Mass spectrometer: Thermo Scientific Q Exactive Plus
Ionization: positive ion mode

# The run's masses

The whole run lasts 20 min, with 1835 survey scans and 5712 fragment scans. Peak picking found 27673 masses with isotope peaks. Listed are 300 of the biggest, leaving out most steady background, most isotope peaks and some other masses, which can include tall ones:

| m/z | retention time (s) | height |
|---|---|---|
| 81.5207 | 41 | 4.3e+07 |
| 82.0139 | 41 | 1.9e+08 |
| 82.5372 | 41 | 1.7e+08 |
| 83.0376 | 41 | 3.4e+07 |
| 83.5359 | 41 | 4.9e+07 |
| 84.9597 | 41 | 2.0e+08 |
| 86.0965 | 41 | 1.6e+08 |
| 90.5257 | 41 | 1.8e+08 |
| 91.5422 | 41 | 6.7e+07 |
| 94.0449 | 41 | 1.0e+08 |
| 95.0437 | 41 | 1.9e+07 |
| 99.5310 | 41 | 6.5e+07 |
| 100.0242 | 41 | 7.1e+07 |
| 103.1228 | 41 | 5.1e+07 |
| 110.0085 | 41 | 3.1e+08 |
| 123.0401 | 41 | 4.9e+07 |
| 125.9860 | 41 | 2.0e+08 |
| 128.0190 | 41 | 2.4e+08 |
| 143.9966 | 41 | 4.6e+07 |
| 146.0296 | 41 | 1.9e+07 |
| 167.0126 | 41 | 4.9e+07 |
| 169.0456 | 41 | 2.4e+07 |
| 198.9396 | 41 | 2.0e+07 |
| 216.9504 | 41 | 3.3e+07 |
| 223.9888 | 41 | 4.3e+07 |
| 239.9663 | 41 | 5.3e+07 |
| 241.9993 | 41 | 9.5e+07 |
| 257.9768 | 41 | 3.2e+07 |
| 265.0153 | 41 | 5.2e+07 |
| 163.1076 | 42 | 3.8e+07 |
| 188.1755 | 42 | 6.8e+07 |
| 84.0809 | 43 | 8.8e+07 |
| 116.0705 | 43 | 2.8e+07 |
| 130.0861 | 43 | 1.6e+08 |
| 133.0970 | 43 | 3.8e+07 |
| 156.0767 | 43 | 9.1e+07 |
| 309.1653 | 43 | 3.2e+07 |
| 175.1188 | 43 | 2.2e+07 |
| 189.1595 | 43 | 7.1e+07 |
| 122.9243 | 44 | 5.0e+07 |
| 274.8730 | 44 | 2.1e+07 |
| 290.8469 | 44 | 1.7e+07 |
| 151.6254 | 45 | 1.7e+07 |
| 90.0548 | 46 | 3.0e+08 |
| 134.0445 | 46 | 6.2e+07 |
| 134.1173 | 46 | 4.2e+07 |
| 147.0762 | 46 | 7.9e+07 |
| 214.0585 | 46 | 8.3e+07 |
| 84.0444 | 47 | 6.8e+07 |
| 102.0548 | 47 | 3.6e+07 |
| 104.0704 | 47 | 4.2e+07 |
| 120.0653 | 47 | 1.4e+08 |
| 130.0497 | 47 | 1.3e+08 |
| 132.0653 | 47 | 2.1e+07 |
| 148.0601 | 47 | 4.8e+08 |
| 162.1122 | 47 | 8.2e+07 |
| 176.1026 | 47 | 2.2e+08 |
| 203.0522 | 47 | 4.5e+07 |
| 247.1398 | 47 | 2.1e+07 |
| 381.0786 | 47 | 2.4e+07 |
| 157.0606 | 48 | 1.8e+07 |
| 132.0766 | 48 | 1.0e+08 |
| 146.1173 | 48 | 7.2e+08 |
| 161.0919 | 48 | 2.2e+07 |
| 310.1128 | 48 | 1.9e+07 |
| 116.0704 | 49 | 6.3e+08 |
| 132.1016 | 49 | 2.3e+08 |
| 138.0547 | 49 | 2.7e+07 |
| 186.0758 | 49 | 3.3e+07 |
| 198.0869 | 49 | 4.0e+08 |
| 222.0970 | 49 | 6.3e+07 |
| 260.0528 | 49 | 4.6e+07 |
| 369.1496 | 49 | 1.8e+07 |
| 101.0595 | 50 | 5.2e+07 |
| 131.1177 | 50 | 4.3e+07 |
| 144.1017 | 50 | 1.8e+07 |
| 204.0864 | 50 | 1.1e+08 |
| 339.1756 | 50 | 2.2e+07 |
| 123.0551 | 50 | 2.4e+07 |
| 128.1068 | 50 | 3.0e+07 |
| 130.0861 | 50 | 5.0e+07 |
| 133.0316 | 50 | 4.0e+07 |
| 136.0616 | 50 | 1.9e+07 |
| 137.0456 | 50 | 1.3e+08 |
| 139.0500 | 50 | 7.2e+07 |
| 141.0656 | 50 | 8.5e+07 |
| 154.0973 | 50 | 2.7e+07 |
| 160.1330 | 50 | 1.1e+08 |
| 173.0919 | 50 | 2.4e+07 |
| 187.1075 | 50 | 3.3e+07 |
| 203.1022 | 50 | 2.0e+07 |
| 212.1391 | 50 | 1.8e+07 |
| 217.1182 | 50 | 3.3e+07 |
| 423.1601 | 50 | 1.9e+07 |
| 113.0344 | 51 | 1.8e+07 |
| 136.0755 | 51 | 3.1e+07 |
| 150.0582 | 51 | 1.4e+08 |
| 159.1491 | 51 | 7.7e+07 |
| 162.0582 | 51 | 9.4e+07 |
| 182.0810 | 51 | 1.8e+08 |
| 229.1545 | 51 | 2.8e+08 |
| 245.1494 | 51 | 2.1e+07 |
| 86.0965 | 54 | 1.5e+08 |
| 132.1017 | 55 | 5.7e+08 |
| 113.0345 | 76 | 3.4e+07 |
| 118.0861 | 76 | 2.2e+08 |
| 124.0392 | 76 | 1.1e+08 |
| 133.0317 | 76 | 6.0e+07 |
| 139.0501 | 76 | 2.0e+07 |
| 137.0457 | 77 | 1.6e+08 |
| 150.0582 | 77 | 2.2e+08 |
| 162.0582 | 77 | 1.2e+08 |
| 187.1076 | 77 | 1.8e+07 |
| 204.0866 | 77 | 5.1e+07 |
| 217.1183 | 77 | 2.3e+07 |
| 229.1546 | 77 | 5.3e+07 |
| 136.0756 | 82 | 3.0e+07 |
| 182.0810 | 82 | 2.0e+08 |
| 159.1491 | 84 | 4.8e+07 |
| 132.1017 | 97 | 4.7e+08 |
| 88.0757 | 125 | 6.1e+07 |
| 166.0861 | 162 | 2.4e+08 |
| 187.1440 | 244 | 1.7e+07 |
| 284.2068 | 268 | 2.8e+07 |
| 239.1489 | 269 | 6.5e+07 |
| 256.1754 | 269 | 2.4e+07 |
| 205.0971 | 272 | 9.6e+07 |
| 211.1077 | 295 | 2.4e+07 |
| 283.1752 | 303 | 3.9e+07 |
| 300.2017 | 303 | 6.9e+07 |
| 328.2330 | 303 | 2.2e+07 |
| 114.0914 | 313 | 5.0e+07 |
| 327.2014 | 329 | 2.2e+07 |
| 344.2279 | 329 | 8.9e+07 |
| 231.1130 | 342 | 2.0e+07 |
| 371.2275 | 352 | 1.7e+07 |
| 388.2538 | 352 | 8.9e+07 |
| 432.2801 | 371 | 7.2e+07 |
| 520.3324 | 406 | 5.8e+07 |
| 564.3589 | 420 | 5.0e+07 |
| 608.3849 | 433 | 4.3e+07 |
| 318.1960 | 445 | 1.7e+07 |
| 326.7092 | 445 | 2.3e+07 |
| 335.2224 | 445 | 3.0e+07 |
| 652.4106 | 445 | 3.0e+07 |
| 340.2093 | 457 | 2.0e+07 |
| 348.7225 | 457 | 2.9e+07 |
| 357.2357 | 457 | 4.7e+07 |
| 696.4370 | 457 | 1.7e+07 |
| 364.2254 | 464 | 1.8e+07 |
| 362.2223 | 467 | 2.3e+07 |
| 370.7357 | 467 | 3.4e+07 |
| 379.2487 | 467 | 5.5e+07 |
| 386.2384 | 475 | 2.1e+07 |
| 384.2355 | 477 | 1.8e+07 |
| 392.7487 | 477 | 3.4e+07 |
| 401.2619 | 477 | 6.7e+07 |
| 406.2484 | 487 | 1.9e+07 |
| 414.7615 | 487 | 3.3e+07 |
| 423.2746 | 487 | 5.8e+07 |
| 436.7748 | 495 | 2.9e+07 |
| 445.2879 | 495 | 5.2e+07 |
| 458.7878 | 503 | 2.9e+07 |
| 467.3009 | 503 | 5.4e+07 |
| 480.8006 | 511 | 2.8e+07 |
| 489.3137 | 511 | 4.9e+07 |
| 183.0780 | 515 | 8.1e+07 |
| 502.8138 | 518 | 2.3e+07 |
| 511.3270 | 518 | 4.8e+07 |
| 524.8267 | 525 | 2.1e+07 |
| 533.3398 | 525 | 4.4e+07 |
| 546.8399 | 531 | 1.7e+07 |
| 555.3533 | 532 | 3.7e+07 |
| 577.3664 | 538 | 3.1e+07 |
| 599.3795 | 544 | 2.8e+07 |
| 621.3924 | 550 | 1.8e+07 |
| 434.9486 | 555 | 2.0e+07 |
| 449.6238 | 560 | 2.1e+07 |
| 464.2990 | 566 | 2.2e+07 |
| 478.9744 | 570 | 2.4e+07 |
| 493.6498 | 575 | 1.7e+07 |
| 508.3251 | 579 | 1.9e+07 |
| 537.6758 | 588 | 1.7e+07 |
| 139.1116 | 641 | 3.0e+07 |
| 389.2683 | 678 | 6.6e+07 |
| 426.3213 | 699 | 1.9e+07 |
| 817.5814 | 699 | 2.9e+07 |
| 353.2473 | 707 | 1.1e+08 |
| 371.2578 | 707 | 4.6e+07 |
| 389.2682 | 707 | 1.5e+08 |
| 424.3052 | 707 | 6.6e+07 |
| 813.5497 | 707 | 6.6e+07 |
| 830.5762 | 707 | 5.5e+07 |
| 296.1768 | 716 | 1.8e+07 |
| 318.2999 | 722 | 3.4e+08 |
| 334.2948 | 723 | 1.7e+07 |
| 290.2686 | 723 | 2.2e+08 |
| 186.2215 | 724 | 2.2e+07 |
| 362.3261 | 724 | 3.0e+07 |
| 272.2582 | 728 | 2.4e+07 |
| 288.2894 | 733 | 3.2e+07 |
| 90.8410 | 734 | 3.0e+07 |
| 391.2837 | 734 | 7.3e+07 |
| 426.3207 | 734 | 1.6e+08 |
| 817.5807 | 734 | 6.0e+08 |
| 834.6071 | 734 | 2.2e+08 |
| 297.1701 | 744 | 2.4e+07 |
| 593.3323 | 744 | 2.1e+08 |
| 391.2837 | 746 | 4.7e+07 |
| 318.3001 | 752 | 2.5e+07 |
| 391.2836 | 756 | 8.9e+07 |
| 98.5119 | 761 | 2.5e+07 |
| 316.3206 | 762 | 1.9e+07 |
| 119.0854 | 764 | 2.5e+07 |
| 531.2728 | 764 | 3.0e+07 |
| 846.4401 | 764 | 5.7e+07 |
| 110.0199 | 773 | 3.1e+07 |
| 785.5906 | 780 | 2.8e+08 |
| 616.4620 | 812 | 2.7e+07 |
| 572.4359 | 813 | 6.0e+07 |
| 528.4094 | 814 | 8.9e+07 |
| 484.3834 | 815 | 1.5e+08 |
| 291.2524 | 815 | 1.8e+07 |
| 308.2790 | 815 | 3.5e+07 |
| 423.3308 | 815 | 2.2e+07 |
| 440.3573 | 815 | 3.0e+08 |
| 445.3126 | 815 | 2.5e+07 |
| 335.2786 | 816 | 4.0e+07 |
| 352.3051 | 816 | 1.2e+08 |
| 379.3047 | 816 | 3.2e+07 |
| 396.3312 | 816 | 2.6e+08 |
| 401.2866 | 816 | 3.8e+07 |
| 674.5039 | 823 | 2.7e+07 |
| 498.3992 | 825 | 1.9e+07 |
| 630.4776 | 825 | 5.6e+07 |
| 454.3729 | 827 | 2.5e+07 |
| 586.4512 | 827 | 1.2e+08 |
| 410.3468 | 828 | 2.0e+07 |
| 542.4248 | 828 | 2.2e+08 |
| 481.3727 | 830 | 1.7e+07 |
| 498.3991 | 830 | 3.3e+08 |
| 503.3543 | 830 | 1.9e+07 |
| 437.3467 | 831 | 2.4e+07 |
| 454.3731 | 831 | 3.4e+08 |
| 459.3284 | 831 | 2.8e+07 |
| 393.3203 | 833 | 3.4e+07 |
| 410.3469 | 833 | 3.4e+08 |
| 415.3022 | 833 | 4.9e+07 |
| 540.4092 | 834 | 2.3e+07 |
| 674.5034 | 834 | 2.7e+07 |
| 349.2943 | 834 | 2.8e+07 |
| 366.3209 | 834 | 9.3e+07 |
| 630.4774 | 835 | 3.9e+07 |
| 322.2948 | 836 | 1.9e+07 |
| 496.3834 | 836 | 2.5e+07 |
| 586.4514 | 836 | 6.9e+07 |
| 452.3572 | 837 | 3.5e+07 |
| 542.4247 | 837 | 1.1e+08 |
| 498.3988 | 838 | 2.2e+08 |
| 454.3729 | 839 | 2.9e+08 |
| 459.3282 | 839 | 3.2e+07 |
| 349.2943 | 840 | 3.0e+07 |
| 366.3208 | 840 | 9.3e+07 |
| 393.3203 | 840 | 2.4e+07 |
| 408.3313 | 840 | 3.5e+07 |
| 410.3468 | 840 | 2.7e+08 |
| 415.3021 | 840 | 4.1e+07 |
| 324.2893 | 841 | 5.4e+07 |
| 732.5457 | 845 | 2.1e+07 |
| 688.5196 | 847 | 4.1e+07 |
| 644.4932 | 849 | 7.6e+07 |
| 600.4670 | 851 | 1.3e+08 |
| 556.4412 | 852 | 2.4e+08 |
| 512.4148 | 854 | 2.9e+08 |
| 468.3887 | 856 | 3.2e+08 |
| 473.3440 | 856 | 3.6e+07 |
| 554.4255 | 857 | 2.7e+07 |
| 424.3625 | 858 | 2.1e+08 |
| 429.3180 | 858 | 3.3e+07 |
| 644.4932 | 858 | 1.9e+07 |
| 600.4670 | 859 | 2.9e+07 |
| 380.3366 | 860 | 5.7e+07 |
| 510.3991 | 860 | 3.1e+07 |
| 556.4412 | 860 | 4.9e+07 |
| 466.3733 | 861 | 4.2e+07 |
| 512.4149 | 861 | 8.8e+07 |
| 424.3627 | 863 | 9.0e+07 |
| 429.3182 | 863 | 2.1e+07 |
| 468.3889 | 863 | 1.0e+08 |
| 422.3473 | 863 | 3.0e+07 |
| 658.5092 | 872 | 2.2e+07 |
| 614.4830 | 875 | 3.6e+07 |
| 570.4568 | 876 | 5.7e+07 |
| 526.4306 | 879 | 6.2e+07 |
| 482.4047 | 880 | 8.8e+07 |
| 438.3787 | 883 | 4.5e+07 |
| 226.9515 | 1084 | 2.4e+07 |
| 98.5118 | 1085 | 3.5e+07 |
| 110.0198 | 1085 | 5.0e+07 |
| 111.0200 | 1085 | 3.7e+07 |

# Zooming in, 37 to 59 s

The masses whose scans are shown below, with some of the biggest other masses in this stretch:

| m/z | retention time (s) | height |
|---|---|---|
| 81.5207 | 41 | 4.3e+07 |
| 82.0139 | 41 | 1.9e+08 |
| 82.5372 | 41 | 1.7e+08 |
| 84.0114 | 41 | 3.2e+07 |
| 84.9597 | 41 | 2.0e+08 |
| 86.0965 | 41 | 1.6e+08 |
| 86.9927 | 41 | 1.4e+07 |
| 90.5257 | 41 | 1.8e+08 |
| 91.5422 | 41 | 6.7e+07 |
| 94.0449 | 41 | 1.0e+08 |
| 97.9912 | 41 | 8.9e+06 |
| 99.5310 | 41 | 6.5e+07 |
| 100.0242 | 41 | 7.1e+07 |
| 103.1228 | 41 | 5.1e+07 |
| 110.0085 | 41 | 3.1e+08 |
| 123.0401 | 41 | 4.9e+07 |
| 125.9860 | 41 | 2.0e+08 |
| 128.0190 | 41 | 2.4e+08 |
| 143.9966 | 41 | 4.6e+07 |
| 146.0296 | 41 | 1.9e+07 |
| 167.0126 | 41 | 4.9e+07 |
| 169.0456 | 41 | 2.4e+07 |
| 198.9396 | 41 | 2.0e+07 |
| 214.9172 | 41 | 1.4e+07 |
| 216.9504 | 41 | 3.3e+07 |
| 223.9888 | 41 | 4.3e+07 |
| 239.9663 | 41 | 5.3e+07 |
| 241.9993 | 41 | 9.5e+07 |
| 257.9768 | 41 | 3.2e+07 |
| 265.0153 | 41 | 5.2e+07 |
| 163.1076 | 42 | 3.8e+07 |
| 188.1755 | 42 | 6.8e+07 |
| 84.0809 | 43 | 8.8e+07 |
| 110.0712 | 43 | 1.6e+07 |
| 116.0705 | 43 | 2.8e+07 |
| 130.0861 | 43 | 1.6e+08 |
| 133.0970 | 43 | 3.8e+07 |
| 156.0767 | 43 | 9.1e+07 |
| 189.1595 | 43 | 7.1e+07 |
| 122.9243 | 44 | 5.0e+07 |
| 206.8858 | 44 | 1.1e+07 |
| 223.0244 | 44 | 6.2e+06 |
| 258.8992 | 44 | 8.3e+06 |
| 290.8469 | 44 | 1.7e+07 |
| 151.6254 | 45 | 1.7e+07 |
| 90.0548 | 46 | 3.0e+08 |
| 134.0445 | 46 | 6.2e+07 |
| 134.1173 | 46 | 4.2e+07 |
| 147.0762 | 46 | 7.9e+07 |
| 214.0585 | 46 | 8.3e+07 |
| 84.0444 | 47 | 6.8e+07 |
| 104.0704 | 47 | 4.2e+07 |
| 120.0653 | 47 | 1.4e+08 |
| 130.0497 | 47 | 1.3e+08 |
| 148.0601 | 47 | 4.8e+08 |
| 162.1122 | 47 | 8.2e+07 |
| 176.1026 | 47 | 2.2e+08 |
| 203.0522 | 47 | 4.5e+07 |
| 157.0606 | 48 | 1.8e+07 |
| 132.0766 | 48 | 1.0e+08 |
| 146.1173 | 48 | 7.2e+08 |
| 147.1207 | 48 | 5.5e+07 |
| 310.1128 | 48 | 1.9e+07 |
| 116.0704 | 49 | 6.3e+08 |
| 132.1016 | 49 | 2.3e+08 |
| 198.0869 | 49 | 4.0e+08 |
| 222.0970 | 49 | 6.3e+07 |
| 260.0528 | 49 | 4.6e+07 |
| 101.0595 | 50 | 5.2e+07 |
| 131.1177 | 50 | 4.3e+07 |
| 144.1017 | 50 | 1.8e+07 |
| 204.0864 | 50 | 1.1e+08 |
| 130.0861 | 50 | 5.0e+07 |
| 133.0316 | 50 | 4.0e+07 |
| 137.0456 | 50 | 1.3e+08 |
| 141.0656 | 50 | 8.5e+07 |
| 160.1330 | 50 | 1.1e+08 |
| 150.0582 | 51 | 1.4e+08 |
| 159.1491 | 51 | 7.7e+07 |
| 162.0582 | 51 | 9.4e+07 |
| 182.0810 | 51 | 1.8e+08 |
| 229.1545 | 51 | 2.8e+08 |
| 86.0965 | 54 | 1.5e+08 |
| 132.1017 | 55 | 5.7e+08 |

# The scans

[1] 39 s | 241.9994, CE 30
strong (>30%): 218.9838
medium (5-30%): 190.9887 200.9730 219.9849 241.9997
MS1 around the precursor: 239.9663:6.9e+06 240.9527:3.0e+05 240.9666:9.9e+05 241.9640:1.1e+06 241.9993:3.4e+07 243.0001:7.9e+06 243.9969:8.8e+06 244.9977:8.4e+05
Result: Reads as inorganic or metal-containing ion.

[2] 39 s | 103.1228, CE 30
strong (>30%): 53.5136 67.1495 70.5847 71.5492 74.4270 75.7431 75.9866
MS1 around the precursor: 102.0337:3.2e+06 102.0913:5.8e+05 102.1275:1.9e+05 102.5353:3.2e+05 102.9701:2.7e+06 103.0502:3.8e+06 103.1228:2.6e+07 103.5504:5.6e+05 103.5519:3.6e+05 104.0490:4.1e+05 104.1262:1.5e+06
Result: Ion formula probably C5H15N2+. Possibly formed in the source. Some main peaks are unassigned, so the spectrum may be mixed.

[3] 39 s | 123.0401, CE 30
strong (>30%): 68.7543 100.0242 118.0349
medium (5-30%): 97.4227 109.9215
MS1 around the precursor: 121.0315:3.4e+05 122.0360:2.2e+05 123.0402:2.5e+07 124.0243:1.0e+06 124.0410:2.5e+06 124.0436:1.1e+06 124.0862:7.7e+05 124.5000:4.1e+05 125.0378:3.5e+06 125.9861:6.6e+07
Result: Reads as magnesium adduct ion (MgC4H7N2O+). A better scan would help confirm this.

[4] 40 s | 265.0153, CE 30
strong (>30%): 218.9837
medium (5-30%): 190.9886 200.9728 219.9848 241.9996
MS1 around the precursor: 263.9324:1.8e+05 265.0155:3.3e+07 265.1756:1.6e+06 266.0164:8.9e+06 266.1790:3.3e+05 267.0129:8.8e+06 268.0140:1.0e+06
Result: Reads as metal adduct ion.

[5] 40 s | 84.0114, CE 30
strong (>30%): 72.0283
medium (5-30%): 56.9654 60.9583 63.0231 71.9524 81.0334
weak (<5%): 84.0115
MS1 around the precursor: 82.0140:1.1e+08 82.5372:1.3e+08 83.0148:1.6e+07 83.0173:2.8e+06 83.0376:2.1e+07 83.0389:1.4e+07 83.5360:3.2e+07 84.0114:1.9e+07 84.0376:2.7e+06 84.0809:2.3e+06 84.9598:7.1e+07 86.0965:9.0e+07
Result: No annotation. The spectrum may be mixed.

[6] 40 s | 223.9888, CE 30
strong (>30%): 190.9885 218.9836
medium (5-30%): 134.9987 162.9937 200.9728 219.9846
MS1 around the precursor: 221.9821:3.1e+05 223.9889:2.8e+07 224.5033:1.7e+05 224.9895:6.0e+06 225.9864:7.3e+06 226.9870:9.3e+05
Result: Reads as metal adduct ion.

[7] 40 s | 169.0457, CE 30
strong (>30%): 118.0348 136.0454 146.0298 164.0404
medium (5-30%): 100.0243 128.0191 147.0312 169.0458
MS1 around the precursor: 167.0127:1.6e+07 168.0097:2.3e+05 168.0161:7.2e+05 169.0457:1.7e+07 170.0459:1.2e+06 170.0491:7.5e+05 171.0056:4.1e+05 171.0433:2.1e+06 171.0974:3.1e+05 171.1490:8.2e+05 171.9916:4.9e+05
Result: Reads as magnesium adduct ion (MgC5H9N2O3+).

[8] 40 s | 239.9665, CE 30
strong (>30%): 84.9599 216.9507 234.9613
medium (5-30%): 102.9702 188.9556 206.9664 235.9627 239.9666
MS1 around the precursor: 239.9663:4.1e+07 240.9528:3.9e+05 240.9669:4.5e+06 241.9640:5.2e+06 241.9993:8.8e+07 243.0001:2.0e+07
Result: Reads as inorganic or metal-containing ion.

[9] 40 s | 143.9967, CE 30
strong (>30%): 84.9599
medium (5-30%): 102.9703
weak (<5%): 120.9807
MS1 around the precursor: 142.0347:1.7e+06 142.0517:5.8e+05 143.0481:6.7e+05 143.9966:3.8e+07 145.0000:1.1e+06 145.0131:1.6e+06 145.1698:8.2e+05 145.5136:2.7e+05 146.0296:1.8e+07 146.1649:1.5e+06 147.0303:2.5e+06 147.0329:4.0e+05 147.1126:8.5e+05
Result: Reads as calcium adduct ion (CaC4H5N2Na+).

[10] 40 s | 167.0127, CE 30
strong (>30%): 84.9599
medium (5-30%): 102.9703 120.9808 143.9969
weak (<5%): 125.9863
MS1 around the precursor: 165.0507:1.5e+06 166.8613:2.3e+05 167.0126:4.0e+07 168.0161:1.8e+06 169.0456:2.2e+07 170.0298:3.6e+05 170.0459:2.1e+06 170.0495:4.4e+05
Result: Reads as inorganic or metal-containing ion.

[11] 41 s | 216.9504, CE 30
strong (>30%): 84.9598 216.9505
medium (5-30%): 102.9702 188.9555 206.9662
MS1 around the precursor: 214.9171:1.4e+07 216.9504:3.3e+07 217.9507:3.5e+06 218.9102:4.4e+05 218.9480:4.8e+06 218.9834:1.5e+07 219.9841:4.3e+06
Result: Reads as inorganic or metal-containing ion.

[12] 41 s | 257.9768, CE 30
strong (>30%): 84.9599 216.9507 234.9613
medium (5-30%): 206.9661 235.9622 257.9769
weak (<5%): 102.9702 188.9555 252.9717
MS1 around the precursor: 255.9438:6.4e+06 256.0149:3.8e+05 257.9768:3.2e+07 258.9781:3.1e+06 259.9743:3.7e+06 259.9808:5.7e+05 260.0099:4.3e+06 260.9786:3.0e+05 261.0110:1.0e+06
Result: Reads as inorganic or metal-containing ion.

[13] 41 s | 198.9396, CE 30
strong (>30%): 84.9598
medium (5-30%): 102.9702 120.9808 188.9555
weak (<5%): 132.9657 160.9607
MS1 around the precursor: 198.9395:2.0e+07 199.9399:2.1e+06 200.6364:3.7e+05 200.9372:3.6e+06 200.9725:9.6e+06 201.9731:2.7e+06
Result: Reads as inorganic or metal-containing ion.

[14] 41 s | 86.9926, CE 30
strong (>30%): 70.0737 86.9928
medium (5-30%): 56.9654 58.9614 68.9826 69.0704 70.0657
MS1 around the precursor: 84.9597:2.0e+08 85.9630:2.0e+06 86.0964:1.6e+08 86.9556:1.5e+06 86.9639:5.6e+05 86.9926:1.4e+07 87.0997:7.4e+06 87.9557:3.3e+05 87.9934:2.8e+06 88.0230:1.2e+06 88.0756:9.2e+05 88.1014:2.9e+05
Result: Precursor loses H2O to 68.9826, C2H4 to 58.9614.

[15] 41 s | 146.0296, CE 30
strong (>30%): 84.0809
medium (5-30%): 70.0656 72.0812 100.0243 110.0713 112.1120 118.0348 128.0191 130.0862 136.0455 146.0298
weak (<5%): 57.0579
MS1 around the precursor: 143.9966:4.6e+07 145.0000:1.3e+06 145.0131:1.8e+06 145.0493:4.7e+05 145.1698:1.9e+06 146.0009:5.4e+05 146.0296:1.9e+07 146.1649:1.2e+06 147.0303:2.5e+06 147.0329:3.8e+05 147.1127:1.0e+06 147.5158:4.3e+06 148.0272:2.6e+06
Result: Reads as magnesium adduct ion (MgC3H8NO4+).

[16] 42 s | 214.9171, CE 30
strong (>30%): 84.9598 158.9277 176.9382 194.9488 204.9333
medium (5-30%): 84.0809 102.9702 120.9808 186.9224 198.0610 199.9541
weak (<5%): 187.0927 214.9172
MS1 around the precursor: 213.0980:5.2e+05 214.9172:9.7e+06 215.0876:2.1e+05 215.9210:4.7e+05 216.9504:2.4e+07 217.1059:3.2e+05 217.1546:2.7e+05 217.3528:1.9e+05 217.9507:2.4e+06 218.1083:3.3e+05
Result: Reads as inorganic or metal-containing ion.

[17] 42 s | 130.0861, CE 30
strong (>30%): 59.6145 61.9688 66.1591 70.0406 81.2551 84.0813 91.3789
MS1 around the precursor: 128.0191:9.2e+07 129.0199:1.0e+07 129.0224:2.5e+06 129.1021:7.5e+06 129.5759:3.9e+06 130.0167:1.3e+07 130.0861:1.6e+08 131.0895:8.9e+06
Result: Likely formula C6H11NO2 ([M+H]+, ion C6H12NO2+). Some main peaks are unassigned, so the spectrum may be mixed.

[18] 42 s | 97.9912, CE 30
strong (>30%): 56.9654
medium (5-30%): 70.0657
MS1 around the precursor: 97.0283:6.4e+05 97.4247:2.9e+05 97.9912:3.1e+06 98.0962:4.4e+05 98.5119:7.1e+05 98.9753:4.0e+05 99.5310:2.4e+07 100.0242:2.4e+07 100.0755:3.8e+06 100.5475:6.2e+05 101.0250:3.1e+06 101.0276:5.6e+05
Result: Reads as inorganic or metal-containing ion.

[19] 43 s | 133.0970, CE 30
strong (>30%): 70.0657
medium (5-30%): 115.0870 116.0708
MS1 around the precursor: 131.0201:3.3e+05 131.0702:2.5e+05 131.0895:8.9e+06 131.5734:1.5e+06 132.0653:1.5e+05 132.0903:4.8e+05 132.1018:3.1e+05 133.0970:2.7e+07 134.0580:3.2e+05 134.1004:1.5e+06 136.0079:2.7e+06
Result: Likely Ornithine, NCCCC(N)C(=O)O (C5H12N2O2, [M+H]+).
Structure candidates for C5H12N2O2 [M+H]+, most likely first: 83% Ornithine, NCCCC(N)C(=O)O; 17% none of these
Peak formulas, by exact mass: 70.0657: C4H8N+ (loss of CH5NO2); 115.0870: C5H11N2O+ (loss of H2O); 116.0708: C5H10NO2+ (loss of NH3)

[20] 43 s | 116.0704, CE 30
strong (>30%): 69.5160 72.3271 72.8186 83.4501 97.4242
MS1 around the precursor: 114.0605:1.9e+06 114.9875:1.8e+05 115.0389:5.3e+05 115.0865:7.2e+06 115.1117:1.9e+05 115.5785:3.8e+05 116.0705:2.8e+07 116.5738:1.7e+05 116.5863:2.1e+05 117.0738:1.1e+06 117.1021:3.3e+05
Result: Comes out with scan 19, and the two masses fit one molecule, C5H12N2O2, as [M+H]+ there and [M+H-NH3]+ here. The ion is then C5H10NO2+.

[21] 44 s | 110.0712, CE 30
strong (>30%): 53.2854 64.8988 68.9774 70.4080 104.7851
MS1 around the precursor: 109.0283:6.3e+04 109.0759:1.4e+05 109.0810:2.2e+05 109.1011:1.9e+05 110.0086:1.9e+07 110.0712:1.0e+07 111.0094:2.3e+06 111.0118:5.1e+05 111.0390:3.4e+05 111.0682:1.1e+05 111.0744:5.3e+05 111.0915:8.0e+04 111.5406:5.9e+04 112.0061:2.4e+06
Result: Composition C5H8N3+; not identified further. Possibly formed in the source. Some main peaks are unassigned, so the spectrum may be mixed. The spectrum may be mixed.

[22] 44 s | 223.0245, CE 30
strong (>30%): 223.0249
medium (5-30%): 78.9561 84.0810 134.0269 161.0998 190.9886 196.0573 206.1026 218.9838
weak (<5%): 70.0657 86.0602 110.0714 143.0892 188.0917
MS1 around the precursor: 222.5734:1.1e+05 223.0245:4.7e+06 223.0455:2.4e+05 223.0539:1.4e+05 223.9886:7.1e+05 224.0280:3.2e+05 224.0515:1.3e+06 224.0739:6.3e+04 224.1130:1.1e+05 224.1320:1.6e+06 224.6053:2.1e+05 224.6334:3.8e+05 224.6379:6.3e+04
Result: No confident match or formula.

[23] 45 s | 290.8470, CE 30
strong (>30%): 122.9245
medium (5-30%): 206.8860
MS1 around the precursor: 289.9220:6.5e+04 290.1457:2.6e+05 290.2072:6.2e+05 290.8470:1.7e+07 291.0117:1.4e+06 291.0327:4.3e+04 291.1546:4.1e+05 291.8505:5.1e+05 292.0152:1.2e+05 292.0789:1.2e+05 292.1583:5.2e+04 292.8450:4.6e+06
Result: Reads as inorganic or metal-containing ion.

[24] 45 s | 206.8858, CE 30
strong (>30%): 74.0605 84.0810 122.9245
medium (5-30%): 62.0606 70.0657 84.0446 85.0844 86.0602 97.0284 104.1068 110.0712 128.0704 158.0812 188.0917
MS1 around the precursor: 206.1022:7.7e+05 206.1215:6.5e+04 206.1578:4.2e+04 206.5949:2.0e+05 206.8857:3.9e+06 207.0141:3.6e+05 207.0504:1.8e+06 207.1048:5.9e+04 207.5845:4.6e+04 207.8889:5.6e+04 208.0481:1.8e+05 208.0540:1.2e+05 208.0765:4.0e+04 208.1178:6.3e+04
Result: Unknown.

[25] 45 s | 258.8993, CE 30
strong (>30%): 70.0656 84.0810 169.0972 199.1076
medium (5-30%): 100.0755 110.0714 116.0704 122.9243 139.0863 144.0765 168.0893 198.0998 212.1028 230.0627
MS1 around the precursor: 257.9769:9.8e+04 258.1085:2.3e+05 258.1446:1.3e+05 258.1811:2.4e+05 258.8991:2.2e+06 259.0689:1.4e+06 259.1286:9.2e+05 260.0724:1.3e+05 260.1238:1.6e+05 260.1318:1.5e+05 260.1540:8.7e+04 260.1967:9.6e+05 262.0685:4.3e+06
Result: Reads as inorganic or metal-containing ion. A better scan would help confirm this. The spectrum may be mixed.

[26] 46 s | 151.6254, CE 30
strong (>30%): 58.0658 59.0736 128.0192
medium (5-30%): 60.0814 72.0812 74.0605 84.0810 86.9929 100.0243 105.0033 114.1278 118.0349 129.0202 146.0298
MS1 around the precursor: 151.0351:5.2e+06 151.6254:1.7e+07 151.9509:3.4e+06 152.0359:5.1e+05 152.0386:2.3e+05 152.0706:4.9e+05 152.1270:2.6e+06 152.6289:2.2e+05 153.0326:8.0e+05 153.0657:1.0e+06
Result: Unassigned.

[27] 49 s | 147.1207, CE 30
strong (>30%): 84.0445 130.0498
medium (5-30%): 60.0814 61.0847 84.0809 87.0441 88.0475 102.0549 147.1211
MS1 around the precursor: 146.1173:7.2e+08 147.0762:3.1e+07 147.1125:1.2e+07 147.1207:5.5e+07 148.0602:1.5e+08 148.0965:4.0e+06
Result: Composition C7H16NO2+; not identified further. The selected precursor is its M+1 isotope peak.

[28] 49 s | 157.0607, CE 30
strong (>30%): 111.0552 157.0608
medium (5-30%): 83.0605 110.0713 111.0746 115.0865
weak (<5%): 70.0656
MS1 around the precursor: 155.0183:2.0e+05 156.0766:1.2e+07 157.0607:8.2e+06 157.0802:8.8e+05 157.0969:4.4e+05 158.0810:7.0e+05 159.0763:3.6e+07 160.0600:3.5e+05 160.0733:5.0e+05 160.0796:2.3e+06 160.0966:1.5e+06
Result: Likely O=C(O)C(O)Cc1c[nH]cn1 (C6H8N2O3, [M+H]+). Likely class: Azoles.
Structure candidates for C6H8N2O3 [M+H]+, most likely first: 78% O=C(O)C(O)Cc1c[nH]cn1; 22% none of these
Peak formulas, by exact mass: 70.0656: C4H8N+ (loss of C2HNO3); 83.0605: C4H7N2+ (*Cc1c[nH]cn1); 111.0552: C5H7N2O+ (loss of CH2O2); 157.0608: C6H9N2O3+ precursor

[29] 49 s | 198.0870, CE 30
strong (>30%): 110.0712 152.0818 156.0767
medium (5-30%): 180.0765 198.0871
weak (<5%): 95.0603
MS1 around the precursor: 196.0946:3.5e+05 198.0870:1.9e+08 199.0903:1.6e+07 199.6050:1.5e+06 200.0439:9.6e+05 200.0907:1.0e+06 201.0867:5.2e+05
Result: [M+H]+ of N-Acetylhistidine (C8H11N3O3); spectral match. CC(=O)NC(Cc1cnc[nH]1)C(=O)O.
Peak formulas, by exact mass: 95.0603: C5H7N2+; 110.0712: C5H8N3+ histidine immonium; 152.0818: C7H10N3O+ (loss of CH2O2); 156.0767: C6H10N3O2+ (loss of C2H2O); 180.0765: C8H10N3O2+ (loss of H2O); 198.0871: C8H12N3O3+ precursor

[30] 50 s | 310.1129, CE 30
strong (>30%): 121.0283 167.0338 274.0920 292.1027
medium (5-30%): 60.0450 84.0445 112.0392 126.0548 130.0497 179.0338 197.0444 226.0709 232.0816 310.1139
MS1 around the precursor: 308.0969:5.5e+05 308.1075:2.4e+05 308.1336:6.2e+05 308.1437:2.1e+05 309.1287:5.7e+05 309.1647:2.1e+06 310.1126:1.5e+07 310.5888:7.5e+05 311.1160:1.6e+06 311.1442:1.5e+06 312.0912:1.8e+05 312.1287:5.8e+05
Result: [M+H]+ of N-acetylneuraminate (C11H19NO9); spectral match. CC(=O)NC1C(O)CC(O)(C(=O)O)OC1C(O)C(O)CO Could also be Aceneuramic acid (CC(=O)NC(C(O)CC(=O)C(=O)O)C(O)C(O)C(O)CO).
Peak formulas, by exact mass: 60.0450: C2H6NO+; 84.0445: C4H6NO+; 112.0392: C5H6NO2+; 121.0283: C7H5O2+; 126.0548: C6H8NO2+; 130.0497: C5H8NO3+; 167.0338: C8H7O4+; 179.0338: C9H7O4+; 197.0444: C9H9O5+; 232.0816: C9H14NO6+ (loss of C2H6O3); 274.0920: C11H16NO7+ (loss of 2 H2O); 292.1027: C11H18NO8+ (loss of H2O); 310.1139: C11H20NO9+ precursor

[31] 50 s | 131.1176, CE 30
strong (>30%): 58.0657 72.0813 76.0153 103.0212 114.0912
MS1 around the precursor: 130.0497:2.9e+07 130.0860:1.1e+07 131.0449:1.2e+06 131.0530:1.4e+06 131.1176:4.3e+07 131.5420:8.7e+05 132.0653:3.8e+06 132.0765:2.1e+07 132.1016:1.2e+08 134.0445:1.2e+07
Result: Likely formula C6H14N2O ([M+H]+, ion C6H15N2O+).
Structure candidates for C6H14N2O [M+H]+, most likely first: 47% N-acetylputrescine, CC(=O)NCCCCN; 53% none of these
Peak formulas, by exact mass: 58.0657: C3H8N+ (loss of C3H7NO); 72.0813: C4H10N+ (loss of C2H5NO); 114.0912: C6H12NO+ (loss of NH3)

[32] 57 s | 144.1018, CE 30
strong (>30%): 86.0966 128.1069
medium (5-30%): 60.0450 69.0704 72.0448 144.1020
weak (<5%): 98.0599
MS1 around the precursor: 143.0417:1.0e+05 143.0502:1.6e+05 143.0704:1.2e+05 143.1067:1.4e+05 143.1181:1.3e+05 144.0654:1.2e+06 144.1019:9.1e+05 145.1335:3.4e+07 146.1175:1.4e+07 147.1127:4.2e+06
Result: Composition C7H14NO2+; not identified further.
Peak formulas, by exact mass: 60.0450: C2H6NO+ (loss of C5H8O); 69.0704: C5H9+ (loss of C2H5NO2); 72.0448: C3H6NO+ (loss of C4H8O); 86.0966: C5H12N+ (loss of C2H2O2); 98.0599: C5H8NO+ (loss of C2H6O); 144.1020: C7H14NO2+ precursor

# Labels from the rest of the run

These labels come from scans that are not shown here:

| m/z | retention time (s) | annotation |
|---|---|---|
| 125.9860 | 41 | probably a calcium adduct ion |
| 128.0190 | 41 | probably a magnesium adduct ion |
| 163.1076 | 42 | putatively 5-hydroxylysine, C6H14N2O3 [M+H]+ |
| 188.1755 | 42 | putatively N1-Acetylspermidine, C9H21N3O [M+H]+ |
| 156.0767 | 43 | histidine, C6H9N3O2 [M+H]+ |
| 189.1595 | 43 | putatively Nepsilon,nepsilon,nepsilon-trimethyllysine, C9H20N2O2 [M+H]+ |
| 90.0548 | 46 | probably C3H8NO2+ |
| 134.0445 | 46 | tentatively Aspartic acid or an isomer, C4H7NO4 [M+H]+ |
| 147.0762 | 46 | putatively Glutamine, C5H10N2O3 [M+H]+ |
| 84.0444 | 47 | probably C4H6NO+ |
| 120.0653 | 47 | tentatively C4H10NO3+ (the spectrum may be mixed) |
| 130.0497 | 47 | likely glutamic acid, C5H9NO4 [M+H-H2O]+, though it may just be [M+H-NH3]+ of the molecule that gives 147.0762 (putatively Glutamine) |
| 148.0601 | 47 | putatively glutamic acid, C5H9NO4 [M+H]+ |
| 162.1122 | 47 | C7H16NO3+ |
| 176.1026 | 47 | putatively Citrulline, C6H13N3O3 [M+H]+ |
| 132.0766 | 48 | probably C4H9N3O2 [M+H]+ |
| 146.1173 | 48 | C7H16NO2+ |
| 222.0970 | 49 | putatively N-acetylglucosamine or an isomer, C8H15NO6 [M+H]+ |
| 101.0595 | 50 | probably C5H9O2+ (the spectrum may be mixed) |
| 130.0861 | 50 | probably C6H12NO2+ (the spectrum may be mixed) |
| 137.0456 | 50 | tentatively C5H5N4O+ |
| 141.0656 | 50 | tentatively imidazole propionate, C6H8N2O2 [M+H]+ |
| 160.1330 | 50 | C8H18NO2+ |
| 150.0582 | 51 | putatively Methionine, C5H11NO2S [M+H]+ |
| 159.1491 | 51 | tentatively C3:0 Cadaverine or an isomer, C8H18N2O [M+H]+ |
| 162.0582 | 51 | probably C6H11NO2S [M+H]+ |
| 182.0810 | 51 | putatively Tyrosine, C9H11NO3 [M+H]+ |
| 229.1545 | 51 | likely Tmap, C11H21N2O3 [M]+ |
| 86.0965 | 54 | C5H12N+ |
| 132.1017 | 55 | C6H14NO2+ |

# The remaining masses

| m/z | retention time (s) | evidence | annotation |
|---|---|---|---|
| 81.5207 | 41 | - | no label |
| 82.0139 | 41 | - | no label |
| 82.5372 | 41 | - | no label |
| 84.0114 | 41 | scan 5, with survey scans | probably an isotope peak of 82.0139 |
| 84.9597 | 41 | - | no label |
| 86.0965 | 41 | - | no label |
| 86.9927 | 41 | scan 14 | no label |
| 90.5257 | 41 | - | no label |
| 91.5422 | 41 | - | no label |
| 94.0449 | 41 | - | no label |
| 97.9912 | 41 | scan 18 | probably an inorganic or metal-containing ion |
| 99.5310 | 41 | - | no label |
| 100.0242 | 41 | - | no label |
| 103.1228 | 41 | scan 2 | tentatively C5H15N2+ (the spectrum may be mixed) |
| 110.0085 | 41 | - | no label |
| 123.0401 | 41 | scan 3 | probably a magnesium adduct ion |
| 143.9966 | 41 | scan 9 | probably a calcium adduct ion |
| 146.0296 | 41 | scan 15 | probably a magnesium adduct ion |
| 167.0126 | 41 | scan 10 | probably an inorganic or metal-containing ion |
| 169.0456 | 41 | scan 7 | probably a magnesium adduct ion |
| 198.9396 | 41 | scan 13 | probably an inorganic or metal-containing ion |
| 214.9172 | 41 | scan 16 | probably an inorganic or metal-containing ion |
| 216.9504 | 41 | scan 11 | probably an inorganic or metal-containing ion |
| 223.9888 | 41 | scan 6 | probably a metal adduct ion |
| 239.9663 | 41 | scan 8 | probably an inorganic or metal-containing ion |
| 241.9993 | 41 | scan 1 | probably an inorganic or metal-containing ion |
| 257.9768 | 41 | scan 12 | probably an inorganic or metal-containing ion |
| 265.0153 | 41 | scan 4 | probably a metal adduct ion |
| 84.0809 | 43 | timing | probably an in-source fragment of the molecule that gives 130.0861 (C6H11NO2) |
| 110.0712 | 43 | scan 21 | probably C5H8N3+ (the spectrum may be mixed) |
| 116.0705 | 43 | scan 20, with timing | probably [M+H-NH3]+ of the molecule that gives 133.0970 (likely Ornithine) |
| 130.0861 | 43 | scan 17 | probably C6H11NO2 [M+H]+ (the spectrum may be mixed) |
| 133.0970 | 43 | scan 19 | likely Ornithine, C5H12N2O2 [M+H]+ |
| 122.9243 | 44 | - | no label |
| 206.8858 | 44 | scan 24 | no label |
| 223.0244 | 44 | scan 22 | no label |
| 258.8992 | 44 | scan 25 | probably an inorganic or metal-containing ion |
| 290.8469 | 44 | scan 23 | probably an inorganic or metal-containing ion |
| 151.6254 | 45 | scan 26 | no label |
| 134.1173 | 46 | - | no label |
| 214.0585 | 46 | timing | probably [M+K]+ of the molecule that gives 176.1026 (putatively Citrulline) |
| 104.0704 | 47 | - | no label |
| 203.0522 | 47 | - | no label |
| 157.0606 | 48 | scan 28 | likely O=C(O)C(O)Cc1c[nH]cn1, C6H8N2O3 [M+H]+ |
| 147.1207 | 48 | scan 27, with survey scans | probably an isotope peak of 146.1173 |
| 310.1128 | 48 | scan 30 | putatively N-acetylneuraminate or an isomer, C11H19NO9 [M+H]+ |
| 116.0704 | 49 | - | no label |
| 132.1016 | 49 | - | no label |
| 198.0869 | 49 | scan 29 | putatively N-Acetylhistidine, C8H11N3O3 [M+H]+ |
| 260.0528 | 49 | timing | probably [M+K]+ of the molecule that gives 222.0970 (putatively N-acetylglucosamine or an isomer) |
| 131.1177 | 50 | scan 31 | probably C6H14N2O [M+H]+ |
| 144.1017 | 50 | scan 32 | C7H14NO2+ |
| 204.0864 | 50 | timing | probably [M+H-H2O]+ of the molecule that gives 222.0970 (putatively N-acetylglucosamine or an isomer) |
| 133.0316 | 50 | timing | probably [M+H-NH3]+ of the molecule that gives 150.0582 (putatively Methionine) |

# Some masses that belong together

- At 43 s, 2 masses probably come from one molecule, likely Ornithine (C5H12N2O2): 133.0970 [M+H]+ and 116.0705 [M+H-NH3]+.
- At 43 s, 2 masses probably come from one molecule, C6H11NO2: 130.0861 [M+H]+ and 84.0809 fragment.
- At 47 s, 2 masses probably come from one molecule, putatively Citrulline (C6H13N3O3): 176.1026 [M+H]+ and 214.0585 [M+K]+.
- At 49 s, 3 masses probably come from one molecule, putatively N-acetylglucosamine or an isomer (C8H15NO6): 222.0970 [M+H]+, 260.0528 [M+K]+ and 204.0864 [M+H-H2O]+.
- At 51 s, 2 masses probably come from one molecule, putatively Methionine (C5H11NO2S): 150.0582 [M+H]+ and 133.0316 [M+H-NH3]+.